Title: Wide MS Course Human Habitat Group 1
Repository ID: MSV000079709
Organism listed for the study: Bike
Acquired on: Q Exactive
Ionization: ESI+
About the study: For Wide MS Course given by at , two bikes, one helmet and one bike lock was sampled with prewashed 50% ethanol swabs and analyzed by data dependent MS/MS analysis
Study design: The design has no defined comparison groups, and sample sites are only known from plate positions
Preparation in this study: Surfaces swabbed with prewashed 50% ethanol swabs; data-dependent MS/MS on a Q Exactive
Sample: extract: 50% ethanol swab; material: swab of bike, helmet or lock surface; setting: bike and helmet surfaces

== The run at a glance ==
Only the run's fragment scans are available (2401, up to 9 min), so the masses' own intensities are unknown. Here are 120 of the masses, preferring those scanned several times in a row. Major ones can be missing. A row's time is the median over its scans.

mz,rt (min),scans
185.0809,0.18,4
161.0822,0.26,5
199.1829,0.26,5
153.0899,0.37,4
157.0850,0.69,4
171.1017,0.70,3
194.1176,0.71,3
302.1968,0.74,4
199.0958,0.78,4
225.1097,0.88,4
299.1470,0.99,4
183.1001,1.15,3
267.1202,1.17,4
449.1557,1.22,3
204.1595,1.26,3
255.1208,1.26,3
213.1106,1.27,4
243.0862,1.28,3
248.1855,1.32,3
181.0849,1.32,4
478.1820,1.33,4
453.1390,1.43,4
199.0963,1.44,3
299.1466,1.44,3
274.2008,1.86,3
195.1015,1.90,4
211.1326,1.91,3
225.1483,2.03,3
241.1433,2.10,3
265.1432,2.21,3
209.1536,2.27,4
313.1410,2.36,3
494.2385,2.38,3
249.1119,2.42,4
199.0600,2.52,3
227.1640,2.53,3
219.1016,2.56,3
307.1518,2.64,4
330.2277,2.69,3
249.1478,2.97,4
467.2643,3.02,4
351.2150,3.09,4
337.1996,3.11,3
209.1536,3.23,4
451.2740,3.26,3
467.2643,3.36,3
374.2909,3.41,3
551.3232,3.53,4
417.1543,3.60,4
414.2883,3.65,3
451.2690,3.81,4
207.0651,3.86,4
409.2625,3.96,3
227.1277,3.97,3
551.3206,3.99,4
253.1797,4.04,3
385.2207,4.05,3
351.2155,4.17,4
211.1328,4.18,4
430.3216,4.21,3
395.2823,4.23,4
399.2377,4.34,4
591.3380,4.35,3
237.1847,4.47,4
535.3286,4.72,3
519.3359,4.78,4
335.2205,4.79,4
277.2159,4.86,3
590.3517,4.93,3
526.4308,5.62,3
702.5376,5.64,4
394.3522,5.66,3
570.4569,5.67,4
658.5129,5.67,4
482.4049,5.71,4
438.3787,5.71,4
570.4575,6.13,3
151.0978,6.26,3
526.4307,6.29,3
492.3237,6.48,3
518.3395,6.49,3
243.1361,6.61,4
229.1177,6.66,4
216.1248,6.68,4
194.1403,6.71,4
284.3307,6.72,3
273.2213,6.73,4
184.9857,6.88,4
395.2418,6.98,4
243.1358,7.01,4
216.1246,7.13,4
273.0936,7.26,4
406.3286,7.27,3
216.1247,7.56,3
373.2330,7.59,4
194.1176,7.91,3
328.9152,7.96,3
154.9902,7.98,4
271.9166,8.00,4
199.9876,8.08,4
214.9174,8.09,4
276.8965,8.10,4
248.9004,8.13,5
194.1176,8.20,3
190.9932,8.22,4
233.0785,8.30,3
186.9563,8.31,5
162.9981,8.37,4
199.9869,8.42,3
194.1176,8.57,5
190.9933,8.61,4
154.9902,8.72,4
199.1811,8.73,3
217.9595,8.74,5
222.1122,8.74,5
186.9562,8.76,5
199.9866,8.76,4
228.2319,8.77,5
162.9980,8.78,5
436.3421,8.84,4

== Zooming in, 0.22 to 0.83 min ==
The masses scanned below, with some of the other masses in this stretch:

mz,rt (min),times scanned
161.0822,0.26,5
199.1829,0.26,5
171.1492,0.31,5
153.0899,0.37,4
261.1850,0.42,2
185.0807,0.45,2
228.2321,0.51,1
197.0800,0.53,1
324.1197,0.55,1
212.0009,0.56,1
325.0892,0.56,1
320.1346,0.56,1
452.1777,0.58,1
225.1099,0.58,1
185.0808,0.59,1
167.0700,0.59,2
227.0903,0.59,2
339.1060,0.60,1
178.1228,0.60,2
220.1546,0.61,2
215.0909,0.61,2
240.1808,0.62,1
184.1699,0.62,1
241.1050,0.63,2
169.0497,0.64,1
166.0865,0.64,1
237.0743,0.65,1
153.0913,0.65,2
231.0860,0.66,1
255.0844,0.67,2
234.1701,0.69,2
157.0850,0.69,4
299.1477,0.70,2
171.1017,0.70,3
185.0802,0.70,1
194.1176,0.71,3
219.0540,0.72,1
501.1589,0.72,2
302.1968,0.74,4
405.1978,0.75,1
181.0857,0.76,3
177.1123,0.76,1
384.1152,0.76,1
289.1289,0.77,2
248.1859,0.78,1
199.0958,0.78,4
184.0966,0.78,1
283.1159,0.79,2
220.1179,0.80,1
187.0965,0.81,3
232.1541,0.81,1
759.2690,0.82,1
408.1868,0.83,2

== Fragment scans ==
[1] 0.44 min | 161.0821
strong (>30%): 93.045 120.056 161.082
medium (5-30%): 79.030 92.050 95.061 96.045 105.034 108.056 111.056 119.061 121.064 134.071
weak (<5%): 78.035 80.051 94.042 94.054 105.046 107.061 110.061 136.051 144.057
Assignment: Ion formula C8H9N4+; adduct and structure open.
Annotated peaks: 79.030: C4H3N2+ (C4H6N2 lost); 92.050: C6H6N+ (C2H3N3 lost); 93.045: C5H5N2+ (C3H4N2 lost); 95.061: C5H7N2+ (C3H2N2 lost); 107.061: C6H7N2+ (C2H2N2 lost); 108.056: C5H6N3+ (C3H3N lost); 119.061: C7H7N2+ (CH2N2 lost); 120.056: C6H6N3+ (C2H3N lost); 121.064: C6H7N3+•; 134.071: C7H8N3+ (HCN lost); 161.082: C8H9N4+ (precursor)

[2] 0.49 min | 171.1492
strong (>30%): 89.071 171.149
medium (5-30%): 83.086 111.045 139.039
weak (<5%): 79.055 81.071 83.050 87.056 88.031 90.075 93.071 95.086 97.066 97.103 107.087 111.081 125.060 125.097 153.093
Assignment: C9H19N2O+; most likely C9H18N2O as [M+H]+. No structure assigned.
Annotated peaks: 83.086: C6H11+ (C3H8N2O lost); 89.071: C3H9N2O+ (C6H10 lost); 97.066: C6H9O+ (C3H10N2 lost); 171.149: C9H19N2O+ (precursor)
Possible structures for C9H18N2O [M+H]+ (probability): 3-Cyclohexyl-1,1-dimethylurea, CN(C)C(=O)NC1CCCCC1: 0.25; 1-Cyclohexyl-3-ethylurea, CCNC(=O)NC1CCCCC1: 0.05; something else: 0.70

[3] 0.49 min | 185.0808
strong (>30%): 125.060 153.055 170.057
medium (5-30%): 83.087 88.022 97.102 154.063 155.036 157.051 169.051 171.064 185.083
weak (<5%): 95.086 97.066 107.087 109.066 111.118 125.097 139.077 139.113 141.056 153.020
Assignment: C9H13O4+; most likely C9H12O4 as [M+H]+. No structure assigned.
Annotated peaks: 109.066: C7H9O+ (C2H4O3 lost); 125.060: C7H9O2+ (C2H4O2 lost); 153.055: C8H9O3+ (CH4O lost); 154.063: C8H10O3+•; 170.057: C8H10O4+•

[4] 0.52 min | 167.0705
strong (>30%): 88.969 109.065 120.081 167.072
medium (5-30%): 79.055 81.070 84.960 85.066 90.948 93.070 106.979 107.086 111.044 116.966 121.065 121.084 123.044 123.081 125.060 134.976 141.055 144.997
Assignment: Neutral losses: C2H2O to 125.060, CH2O2 to 121.065, C2H2O3 to 93.070, C3H2O3 to 81.070. Fragments with one fitting formula: 141.055 C7H9O3+, 125.060 C7H9O2+, 123.044 C7H7O2+, 121.065 C8H9O+, 111.044 C6H7O2+, 109.065 C7H9O+, 107.086 C8H11+, 93.070 C7H9+, 81.070 C6H9+, 79.055 C6H7+.

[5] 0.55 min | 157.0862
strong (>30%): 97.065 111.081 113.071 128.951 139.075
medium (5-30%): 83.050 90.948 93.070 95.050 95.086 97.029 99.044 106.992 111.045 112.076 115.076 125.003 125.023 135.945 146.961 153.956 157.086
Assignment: C8H13O3+; most likely C8H12O3 as [M+H]+. No structure assigned.
Annotated peaks: 83.050: C5H7O+ (C3H6O2 lost); 93.070: C7H9+ (CH2O2 + H2O lost); 95.050: C6H7O+ (C2H6O2 lost); 95.086: C7H11+ (CH2O3 lost); 97.029: C5H5O2+ (C3H8O lost); 97.065: C6H9O+ (C2H4O2 lost); 99.044: C5H7O2+ (C3H6O lost); 111.045: C6H7O2+ (C2H6O lost); 111.081: C7H11O+ (CH2O2 lost); 115.076: C6H11O2+ (C2H2O lost); 139.075: C8H11O2+ (H2O lost); 157.086: C8H13O3+ (precursor)

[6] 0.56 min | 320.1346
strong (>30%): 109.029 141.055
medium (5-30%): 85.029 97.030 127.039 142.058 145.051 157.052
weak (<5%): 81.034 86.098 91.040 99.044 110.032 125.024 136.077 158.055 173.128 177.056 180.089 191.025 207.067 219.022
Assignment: C13H22NO8+; most likely C13H18O8 as [M+NH4]+. No structure assigned.
Annotated peaks: 85.029: C4H5O2+; 109.029: C6H5O2+; 125.024: C6H5O3+ (C7H17NO5 lost); 127.039: C6H7O3+ (C7H15NO5 lost); 141.055: C7H9O3+ (C6H13NO5 lost)
Possible structures for C13H18O8 [M+NH4]+ (probability): Methoxybenzenediol + O-Hex, COc1cc(O)ccc1OC1OC(CO)C(O)C(O)C1O: 0.26; COc1cc(O)cc(OC2OC(CO)C(O)C(O)C2O)c1: 0.13; Tachioside, COc1cc(OC2OC(CO)C(O)C(O)C2O)ccc1O: 0.12; COc1ccc(O)c(OC2OC(CO)C(O)C(O)C2O)c1: 0.07; COc1c(O)cccc1OC1OC(CO)C(O)C(O)C1O: 0.06; something else: 0.36

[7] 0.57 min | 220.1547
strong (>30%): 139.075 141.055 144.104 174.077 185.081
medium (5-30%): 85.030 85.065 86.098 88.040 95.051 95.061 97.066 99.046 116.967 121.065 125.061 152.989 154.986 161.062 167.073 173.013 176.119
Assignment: Ion formula C10H22NO4+; adduct and structure open. This scan alone may not settle the call. Some main peaks are unassigned, so the spectrum may be mixed.

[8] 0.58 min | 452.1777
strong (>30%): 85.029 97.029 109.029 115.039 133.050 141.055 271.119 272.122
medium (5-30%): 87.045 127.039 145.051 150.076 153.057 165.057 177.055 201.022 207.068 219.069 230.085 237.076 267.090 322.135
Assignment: Ion formula C18H30NO12+; adduct and structure open.
Annotated peaks: 85.029: C4H5O2+; 87.045: C4H7O2+; 97.029: C5H5O2+; 109.029: C6H5O2+; 115.039: C5H7O3+; 127.039: C6H7O3+; 133.050: C5H9O4+; 141.055: C7H9O3+; 150.076: C5H12NO4+; 165.057: C12H7N+•; 177.055: C10H9O3+; 219.069: C15H9NO+•; 237.076: C12H13O5+; 271.119: C13H19O6+ (C5H11NO6 lost)

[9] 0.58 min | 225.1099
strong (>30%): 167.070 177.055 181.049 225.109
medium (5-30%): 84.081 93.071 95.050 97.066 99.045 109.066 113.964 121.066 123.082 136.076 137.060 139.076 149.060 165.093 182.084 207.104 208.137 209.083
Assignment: Ion formula probably C10H18NaO4+. This scan alone may not settle the call.

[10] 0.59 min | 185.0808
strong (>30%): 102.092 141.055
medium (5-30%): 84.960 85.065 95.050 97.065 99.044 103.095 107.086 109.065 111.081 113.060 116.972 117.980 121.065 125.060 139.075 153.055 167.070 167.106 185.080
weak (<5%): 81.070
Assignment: C9H13O4+; most likely C9H12O4 as [M+H]+. No structure assigned.
Annotated peaks: 81.070: C6H9+ (C3H4O4 lost); 85.065: C5H9O+ (C4H4O3 lost); 95.050: C6H7O+ (C3H6O3 lost); 97.065: C6H9O+ (C3H4O3 lost); 99.044: C5H7O2+ (C4H6O2 lost); 107.086: C8H11+ (CH2O4 lost); 109.065: C7H9O+ (C2H4O3 lost); 111.081: C7H11O+ (C2H2O3 lost); 113.060: C6H9O2+ (C3H4O2 lost); 121.065: C8H9O+ (CH2O2 + H2O lost); 125.060: C7H9O2+ (C2H4O2 lost); 139.075: C8H11O2+ (CH2O2 lost); 141.055: C7H9O3+ (C2H4O lost); 153.055: C8H9O3+ (CH4O lost); 167.070: C9H11O3+ (H2O lost); 185.080: C9H13O4+ (precursor)

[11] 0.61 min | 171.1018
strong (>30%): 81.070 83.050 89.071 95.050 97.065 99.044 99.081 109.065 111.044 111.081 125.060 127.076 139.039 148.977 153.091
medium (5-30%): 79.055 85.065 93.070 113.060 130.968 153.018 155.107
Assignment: Ion formula C9H15O3+; adduct and structure open.
Annotated peaks: 79.055: C6H7+ (C3H8O3 lost); 81.070: C6H9+ (C3H6O3 lost); 83.050: C5H7O+ (C4H8O2 lost); 85.065: C5H9O+ (C4H6O2 lost); 93.070: C7H9+ (C2H6O3 lost); 95.050: C6H7O+ (C3H8O2 lost); 97.065: C6H9O+ (C3H6O2 lost); 99.044: C5H7O2+ (C4H8O lost); 99.081: C6H11O+ (C3H4O2 lost); 109.065: C7H9O+ (C2H6O2 lost); 111.044: C6H7O2+ (C3H8O lost); 111.081: C7H11O+ (C2H4O2 lost); 113.060: C6H9O2+ (C3H6O lost); 125.060: C7H9O2+ (C2H6O lost); 127.076: C7H11O2+ (C2H4O lost); 153.091: C9H13O2+ (H2O lost)

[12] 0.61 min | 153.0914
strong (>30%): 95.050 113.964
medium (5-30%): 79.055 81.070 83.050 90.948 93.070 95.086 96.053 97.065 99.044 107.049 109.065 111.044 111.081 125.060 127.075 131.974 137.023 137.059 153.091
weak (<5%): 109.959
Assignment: C9H13O2+; most likely C9H12O2 as [M+H]+. No structure assigned.
Annotated peaks: 79.055: C6H7+ (C3H6O2 lost); 81.070: C6H9+ (C3H4O2 lost); 83.050: C5H7O+ (C4H6O lost); 93.070: C7H9+ (C2H4O2 lost); 95.050: C6H7O+ (C3H6O lost); 95.086: C7H11+ (C2H2O2 lost); 97.065: C6H9O+ (C3H4O lost); 99.044: C5H7O2+ (C4H6 lost); 107.049: C7H7O+ (C2H6O lost); 109.065: C7H9O+ (C2H4O lost); 111.044: C6H7O2+ (C3H6 lost); 111.081: C7H11O+ (C2H2O lost); 125.060: C7H9O2+ (C2H4 lost); 127.075: C7H11O2+ (C2H2 lost); 137.059: C8H9O2+ (CH4 lost); 153.091: C9H13O2+ (precursor)

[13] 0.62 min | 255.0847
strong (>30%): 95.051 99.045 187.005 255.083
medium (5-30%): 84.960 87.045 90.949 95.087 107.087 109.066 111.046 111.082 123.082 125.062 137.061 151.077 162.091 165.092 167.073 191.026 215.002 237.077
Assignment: Fragments with one fitting formula: 99.045 C5H7O2+.

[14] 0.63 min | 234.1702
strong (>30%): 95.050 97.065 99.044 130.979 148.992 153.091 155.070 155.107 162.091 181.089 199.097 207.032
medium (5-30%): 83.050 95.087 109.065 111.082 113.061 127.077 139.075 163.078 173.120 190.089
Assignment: C11H24NO4+; most likely C11H20O4 as [M+NH4]+. No structure assigned. Some main peaks are unassigned, so the spectrum may be mixed.

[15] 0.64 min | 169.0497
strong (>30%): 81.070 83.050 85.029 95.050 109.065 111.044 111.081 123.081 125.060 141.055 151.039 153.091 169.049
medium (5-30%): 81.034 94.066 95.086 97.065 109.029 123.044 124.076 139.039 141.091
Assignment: Ion formula C8H9O4+; adduct and structure open.
Annotated peaks: 81.034: C5H5O+ (C3H4O3 lost); 81.070: C6H9+ (C2O4 lost); 83.050: C5H7O+ (C3H2O3 lost); 85.029: C4H5O2+ (C4H4O2 lost); 95.050: C6H7O+ (C2H2O3 lost); 97.065: C6H9O+ (C2O3 lost); 109.029: C6H5O2+ (C2H4O2 lost); 111.044: C6H7O2+ (C2H2O2 lost); 123.044: C7H7O2+ (CH2O2 lost); 125.060: C7H9O2+ (CO2 lost); 139.039: C7H7O3+ (CH2O lost); 141.055: C7H9O3+ (CO lost); 151.039: C8H7O3+ (H2O lost); 169.049: C8H9O4+ (precursor)

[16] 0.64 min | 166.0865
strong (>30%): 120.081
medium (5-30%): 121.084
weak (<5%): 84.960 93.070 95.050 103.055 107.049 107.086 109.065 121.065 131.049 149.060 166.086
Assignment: Ion formula C9H12NO2+; adduct and structure open.
Annotated peaks: 120.081: C8H10N+ (CH2O2 lost); 166.086: C9H12NO2+ (precursor)

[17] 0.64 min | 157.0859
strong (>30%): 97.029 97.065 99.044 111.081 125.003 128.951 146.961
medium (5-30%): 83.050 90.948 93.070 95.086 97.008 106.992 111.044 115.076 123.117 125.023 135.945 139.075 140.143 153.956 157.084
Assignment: C8H13O3+; most likely C8H12O3 as [M+H]+. No structure assigned.
Annotated peaks: 83.050: C5H7O+ (C3H6O2 lost); 93.070: C7H9+ (CH2O2 + H2O lost); 95.086: C7H11+ (CH2O3 lost); 97.029: C5H5O2+ (C3H8O lost); 97.065: C6H9O+ (C2H4O2 lost); 99.044: C5H7O2+ (C3H6O lost); 111.044: C6H7O2+ (C2H6O lost); 111.081: C7H11O+ (CH2O2 lost); 115.076: C6H11O2+ (C2H2O lost); 139.075: C8H11O2+ (H2O lost)

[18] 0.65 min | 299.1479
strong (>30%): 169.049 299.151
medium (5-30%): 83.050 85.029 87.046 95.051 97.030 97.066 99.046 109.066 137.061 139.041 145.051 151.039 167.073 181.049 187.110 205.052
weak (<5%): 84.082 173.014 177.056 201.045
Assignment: Tentative formulas, best first: C15H23O6+, score 0.21. Fragments with one fitting formula: 145.051 C7H5N4+, 85.029 C4H5O2+.

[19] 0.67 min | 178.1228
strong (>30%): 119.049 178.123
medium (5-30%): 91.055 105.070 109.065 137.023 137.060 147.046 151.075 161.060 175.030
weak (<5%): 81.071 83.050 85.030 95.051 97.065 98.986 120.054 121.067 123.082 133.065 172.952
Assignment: Ion formula C11H16NO+; adduct and structure open.
Annotated peaks: 81.071: C6H9+ (C5H7NO lost); 83.050: C5H7O+ (C6H9N lost); 91.055: C7H7+ (C4H9NO lost); 97.065: C6H9O+ (C5H7N lost); 105.070: C8H9+ (C3H7NO lost); 109.065: C7H9O+ (C4H7N lost); 119.049: C8H7O+ (C3H9N lost); 133.065: C9H9O+ (C2H7N lost); 178.123: C11H16NO+ (precursor)

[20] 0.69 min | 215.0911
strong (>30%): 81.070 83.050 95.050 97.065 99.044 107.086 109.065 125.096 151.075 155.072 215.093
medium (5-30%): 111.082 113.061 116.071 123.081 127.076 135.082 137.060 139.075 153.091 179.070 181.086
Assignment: Ion formula probably C10H15O5+.
Annotated peaks: 81.070: C6H9+ (C4H6O5 lost); 95.050: C6H7O+ (C4H8O4 lost); 97.065: C6H9O+ (C4H6O4 lost); 99.044: C5H7O2+ (C5H8O3 lost); 107.086: C8H11+ (C2H4O5 lost); 109.065: C7H9O+ (C3H6O4 lost); 127.076: C7H11O2+ (C3H4O3 lost); 137.060: C8H9O2+ (C2H6O3 lost); 139.075: C8H11O2+ (C2H4O3 lost); 151.075: C9H11O2+ (CH2O2 + H2O lost); 153.091: C9H13O2+ (CH2O3 lost); 179.070: C10H11O3+ (2 H2O lost); 215.093: C10H15O5+ (precursor)

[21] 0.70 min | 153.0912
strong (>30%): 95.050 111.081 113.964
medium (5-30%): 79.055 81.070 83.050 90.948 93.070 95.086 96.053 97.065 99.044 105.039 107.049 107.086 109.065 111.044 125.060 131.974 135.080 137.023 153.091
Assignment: C9H13O2+; most likely C9H12O2 as [M+H]+. No structure assigned.
Annotated peaks: 79.055: C6H7+ (C3H6O2 lost); 81.070: C6H9+ (C3H4O2 lost); 83.050: C5H7O+ (C4H6O lost); 93.070: C7H9+ (C2H4O2 lost); 95.050: C6H7O+ (C3H6O lost); 95.086: C7H11+ (C2H2O2 lost); 97.065: C6H9O+ (C3H4O lost); 99.044: C5H7O2+ (C4H6 lost); 107.049: C7H7O+ (C2H6O lost); 107.086: C8H11+ (CH2O2 lost); 109.065: C7H9O+ (C2H4O lost); 111.044: C6H7O2+ (C3H6 lost); 111.081: C7H11O+ (C2H2O lost); 125.060: C7H9O2+ (C2H4 lost); 153.091: C9H13O2+ (precursor)

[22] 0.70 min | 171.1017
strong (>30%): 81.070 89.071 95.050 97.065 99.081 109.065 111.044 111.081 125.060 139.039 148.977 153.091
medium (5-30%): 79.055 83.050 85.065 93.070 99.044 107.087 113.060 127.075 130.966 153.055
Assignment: Ion formula C9H15O3+; adduct and structure open.
Annotated peaks: 79.055: C6H7+ (C3H8O3 lost); 81.070: C6H9+ (C3H6O3 lost); 83.050: C5H7O+ (C4H8O2 lost); 85.065: C5H9O+ (C4H6O2 lost); 93.070: C7H9+ (C2H6O3 lost); 95.050: C6H7O+ (C3H8O2 lost); 97.065: C6H9O+ (C3H6O2 lost); 99.044: C5H7O2+ (C4H8O lost); 99.081: C6H11O+ (C3H4O2 lost); 109.065: C7H9O+ (C2H6O2 lost); 111.044: C6H7O2+ (C3H8O lost); 111.081: C7H11O+ (C2H4O2 lost); 113.060: C6H9O2+ (C3H6O lost); 125.060: C7H9O2+ (C2H6O lost); 127.075: C7H11O2+ (C2H4O lost); 153.091: C9H13O2+ (H2O lost)

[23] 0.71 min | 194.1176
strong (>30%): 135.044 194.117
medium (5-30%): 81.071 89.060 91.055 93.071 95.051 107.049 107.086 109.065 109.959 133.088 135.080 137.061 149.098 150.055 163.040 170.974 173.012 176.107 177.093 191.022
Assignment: Ion formula C11H16NO2+; adduct and structure open.

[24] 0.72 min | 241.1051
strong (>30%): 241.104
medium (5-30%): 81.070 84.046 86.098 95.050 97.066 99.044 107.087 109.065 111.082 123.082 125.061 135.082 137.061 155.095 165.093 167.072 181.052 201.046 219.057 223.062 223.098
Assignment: Fragments with one fitting formula: 99.044 C5H7O2+, 81.070 C6H9+.

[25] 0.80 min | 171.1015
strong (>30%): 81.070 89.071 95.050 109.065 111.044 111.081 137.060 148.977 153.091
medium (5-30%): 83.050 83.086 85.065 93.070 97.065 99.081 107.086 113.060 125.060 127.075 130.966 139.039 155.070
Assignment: Ion formula C9H15O3+; adduct and structure open.
Annotated peaks: 81.070: C6H9+ (C3H6O3 lost); 83.050: C5H7O+ (C4H8O2 lost); 83.086: C6H11+ (C3H4O3 lost); 85.065: C5H9O+ (C4H6O2 lost); 93.070: C7H9+ (C2H6O3 lost); 95.050: C6H7O+ (C3H8O2 lost); 97.065: C6H9O+ (C3H6O2 lost); 99.081: C6H11O+ (C3H4O2 lost); 107.086: C8H11+ (CH2O2 + H2O lost); 109.065: C7H9O+ (C2H6O2 lost); 111.044: C6H7O2+ (C3H8O lost); 111.081: C7H11O+ (C2H4O2 lost); 113.060: C6H9O2+ (C3H6O lost); 125.060: C7H9O2+ (C2H6O lost); 127.075: C7H11O2+ (C2H4O lost); 137.060: C8H9O2+; 153.091: C9H13O2+ (H2O lost); 155.070: C8H11O3+ (CH4 lost)

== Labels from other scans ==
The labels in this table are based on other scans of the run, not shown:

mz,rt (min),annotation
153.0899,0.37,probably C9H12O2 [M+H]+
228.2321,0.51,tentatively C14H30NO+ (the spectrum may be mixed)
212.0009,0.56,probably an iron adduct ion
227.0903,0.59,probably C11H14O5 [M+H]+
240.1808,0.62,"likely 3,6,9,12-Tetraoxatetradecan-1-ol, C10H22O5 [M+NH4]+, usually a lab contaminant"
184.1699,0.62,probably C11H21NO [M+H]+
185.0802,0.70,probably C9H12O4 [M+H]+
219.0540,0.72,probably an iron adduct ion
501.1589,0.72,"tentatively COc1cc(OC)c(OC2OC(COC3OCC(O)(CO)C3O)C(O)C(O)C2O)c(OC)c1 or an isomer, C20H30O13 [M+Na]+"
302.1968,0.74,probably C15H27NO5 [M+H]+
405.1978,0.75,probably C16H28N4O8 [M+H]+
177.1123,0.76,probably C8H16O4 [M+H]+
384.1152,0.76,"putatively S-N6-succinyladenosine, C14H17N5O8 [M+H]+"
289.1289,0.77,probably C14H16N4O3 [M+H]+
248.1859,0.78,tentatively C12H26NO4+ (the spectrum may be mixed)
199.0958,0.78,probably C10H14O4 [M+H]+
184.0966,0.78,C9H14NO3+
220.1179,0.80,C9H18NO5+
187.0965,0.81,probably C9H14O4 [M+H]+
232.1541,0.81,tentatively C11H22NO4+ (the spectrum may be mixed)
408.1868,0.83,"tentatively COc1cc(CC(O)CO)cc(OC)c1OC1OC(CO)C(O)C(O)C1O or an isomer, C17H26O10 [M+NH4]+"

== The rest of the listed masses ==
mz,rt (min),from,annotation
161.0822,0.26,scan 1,C8H9N4+
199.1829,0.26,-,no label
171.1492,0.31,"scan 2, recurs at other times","probably C9H18N2O [M+H]+ (perhaps background, or a peak's tail)"
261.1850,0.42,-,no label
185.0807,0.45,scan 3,probably C9H12O4 [M+H]+
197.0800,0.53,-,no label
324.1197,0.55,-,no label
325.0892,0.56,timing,probably [M+Na]+ of the molecule that gives 320.1346 (C13H18O8)
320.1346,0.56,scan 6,probably C13H18O8 [M+NH4]+
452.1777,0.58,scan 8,C18H30NO12+
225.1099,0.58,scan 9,tentatively C10H18NaO4+
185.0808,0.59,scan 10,probably C9H12O4 [M+H]+
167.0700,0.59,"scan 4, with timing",probably [M+H-H2O]+ of the molecule that gives 185.0808 (C9H12O4)
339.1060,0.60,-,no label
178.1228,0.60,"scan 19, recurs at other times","C11H16NO+ (perhaps background, or a peak's tail)"
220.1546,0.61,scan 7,probably C10H22NO4+ (the spectrum may be mixed)
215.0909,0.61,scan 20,tentatively C10H15O5+
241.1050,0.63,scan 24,no label
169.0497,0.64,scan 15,C8H9O4+
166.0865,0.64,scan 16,C9H12NO2+
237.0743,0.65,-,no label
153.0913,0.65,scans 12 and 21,probably C9H12O2 [M+H]+
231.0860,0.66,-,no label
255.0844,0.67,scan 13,no label
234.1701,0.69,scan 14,probably C11H20O4 [M+NH4]+ (the spectrum may be mixed)
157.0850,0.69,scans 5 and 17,probably C8H12O3 [M+H]+
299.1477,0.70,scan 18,no label
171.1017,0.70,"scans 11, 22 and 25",C9H15O3+
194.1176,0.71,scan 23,probably C11H16NO2+
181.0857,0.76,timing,probably [M+H-H2O]+ of the molecule that gives 199.0958 (C10H14O4)
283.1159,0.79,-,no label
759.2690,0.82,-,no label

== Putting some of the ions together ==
- At 0.56 min, 2 masses probably come from one molecule, C13H18O8: 320.1346 [M+NH4]+ and 325.0892 [M+Na]+.
- At 0.59 min, 2 masses probably come from one molecule, C9H12O4: 185.0808 [M+H]+ and 167.0700 [M+H-H2O]+.
- At 0.78 min, 2 masses probably come from one molecule, C10H14O4: 199.0958 [M+H]+ and 181.0857 [M+H-H2O]+.